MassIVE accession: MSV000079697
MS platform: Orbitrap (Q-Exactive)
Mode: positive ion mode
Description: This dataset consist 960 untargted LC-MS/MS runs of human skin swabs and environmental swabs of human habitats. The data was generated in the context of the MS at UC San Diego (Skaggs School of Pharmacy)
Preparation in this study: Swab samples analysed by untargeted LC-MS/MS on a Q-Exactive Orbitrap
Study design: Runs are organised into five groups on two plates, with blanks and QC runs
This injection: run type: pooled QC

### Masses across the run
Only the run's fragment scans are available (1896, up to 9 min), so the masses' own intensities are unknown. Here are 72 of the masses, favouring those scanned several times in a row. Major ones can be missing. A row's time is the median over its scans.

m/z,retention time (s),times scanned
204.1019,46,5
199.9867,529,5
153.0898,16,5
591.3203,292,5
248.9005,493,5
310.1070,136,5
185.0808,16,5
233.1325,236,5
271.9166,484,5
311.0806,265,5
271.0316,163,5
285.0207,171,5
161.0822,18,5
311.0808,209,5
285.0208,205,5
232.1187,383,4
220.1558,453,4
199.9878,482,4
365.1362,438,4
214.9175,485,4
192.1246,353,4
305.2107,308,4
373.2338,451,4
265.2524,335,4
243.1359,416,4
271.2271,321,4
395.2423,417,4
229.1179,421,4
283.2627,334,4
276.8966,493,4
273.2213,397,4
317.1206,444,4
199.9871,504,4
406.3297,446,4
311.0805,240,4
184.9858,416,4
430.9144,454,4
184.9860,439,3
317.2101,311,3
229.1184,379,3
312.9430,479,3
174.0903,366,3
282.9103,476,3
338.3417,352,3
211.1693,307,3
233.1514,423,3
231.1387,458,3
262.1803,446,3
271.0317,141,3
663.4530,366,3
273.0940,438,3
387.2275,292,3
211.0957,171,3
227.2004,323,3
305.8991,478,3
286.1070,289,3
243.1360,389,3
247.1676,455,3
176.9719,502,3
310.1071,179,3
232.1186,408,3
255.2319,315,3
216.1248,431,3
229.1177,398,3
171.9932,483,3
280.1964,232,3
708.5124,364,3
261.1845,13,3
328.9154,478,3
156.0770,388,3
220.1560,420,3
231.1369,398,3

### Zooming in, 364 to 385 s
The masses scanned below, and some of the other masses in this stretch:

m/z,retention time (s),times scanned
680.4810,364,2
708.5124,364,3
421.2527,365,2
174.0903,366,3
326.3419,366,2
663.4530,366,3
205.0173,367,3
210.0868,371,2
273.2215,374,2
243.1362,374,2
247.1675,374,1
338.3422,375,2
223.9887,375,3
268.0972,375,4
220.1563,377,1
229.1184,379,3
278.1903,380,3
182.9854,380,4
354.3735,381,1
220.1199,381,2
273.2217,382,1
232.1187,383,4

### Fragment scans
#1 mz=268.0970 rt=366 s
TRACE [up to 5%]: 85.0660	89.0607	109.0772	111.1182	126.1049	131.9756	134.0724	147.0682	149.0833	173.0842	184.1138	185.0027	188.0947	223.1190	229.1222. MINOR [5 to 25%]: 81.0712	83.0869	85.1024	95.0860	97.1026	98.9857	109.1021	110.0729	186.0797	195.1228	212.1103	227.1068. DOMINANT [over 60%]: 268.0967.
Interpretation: Best ion formula, uncertain: C16H14NO3+. This spectrum alone may not be enough to confirm it.

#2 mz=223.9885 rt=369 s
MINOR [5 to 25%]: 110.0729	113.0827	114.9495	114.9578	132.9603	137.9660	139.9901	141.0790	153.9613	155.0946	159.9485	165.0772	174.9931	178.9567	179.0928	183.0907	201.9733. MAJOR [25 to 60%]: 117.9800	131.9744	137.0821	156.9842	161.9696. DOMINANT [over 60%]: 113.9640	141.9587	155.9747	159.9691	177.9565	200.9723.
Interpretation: Likely inorganic or metal-containing ion.

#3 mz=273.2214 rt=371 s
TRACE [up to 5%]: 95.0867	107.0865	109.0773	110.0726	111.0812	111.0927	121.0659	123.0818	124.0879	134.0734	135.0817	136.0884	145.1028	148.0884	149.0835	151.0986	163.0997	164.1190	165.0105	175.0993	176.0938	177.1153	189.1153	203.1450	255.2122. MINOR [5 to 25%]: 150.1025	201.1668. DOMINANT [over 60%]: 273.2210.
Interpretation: Best ion formula, uncertain: C19H29O+. This scan alone may not settle the call.

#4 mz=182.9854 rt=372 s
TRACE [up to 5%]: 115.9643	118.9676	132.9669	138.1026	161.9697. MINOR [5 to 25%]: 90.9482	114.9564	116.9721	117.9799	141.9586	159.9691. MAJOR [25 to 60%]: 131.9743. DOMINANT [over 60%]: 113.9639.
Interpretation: Likely inorganic or metal-containing ion.

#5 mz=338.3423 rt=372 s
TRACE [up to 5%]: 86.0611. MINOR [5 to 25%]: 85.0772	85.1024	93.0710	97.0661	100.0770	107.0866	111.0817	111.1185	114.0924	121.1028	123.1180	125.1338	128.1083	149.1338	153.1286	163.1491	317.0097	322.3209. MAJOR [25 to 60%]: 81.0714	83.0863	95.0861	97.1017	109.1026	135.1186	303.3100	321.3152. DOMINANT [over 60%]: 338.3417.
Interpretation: Ion formula C22H44NO+; adduct and structure open. This scan alone may not settle the call.

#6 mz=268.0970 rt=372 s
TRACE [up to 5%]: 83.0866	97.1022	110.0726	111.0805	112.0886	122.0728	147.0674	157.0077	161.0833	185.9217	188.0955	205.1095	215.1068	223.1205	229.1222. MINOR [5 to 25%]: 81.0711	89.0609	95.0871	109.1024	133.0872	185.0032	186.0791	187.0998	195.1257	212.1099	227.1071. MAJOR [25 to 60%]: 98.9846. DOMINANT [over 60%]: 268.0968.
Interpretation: Small ions: 111.0805 C7H11O+.

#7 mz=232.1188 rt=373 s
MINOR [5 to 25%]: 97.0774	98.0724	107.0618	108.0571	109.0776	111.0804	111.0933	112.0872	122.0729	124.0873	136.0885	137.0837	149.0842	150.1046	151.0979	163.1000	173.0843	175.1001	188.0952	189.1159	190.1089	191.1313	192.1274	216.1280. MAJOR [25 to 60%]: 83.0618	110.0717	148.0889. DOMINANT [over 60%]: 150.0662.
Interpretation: Best ion formula, uncertain: C11H14N5O+. This ion alone may not settle the call.
Fragment ions: 190.1089: C9H12N5+ loss of C2H2O; 151.0979: C7H11N4+ loss of C4H3NO; 150.0662: C7H8N3O+ loss of C4H6N2; 149.0842: C9H11NO+•; 124.0873: C6H10N3+; 122.0729: C8H10O+•; 112.0872: C5H10N3+; 111.0804: C7H11O+; 110.0717: C5H8N3+; 108.0571: C7H8O+•; 98.0724: C4H8N3+

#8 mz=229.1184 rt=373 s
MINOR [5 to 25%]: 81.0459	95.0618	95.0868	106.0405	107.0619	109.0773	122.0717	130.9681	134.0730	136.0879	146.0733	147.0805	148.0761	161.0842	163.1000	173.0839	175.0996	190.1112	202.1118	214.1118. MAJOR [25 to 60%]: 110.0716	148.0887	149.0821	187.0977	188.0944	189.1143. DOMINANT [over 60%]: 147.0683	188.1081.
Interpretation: Small ions: 149.0821 C7H9N4+, 122.0717 C6H8N3+, 110.0716 C5H8N3+, 106.0405 C5H4N3+.

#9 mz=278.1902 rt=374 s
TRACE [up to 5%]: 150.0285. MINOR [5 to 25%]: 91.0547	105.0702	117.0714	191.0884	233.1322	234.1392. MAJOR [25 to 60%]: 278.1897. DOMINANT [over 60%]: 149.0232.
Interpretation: Ion formula C20H24N+; adduct and structure open. Some main peaks are unassigned, so the spectrum may be mixed.

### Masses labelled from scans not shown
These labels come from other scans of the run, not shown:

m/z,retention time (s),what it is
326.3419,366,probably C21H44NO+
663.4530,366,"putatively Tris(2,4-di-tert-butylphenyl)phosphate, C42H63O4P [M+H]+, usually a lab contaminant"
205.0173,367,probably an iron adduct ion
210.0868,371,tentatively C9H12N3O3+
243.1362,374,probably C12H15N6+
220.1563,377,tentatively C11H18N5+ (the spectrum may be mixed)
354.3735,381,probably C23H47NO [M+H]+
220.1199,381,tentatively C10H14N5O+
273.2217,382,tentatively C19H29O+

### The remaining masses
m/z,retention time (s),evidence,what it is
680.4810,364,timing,"probably [M+NH4]+ of the molecule that gives 663.4530 (putatively Tris(2,4-di-tert-butylphenyl)phosphate), usually a lab contaminant"
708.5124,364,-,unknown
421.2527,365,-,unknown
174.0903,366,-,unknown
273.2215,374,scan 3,tentatively C19H29O+
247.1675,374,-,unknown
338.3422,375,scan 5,probably C22H44NO+
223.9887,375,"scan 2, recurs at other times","probably an inorganic or metal-containing ion (perhaps background, or a peak's tail)"
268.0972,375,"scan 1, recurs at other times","tentatively C16H14NO3+ (perhaps background, or a peak's tail)"
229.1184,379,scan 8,unknown
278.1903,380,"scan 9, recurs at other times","probably C20H24N+ (the spectrum may be mixed) (perhaps background, or a peak's tail)"
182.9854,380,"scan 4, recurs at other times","probably an inorganic or metal-containing ion (perhaps background, or a peak's tail)"
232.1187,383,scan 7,tentatively C11H14N5O+

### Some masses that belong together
- At 366 s, 2 masses probably come from one molecule, putatively Tris(2,4-di-tert-butylphenyl)phosphate (C42H63O4P), usually a lab contaminant: 663.4530 [M+H]+ and 680.4810 [M+NH4]+.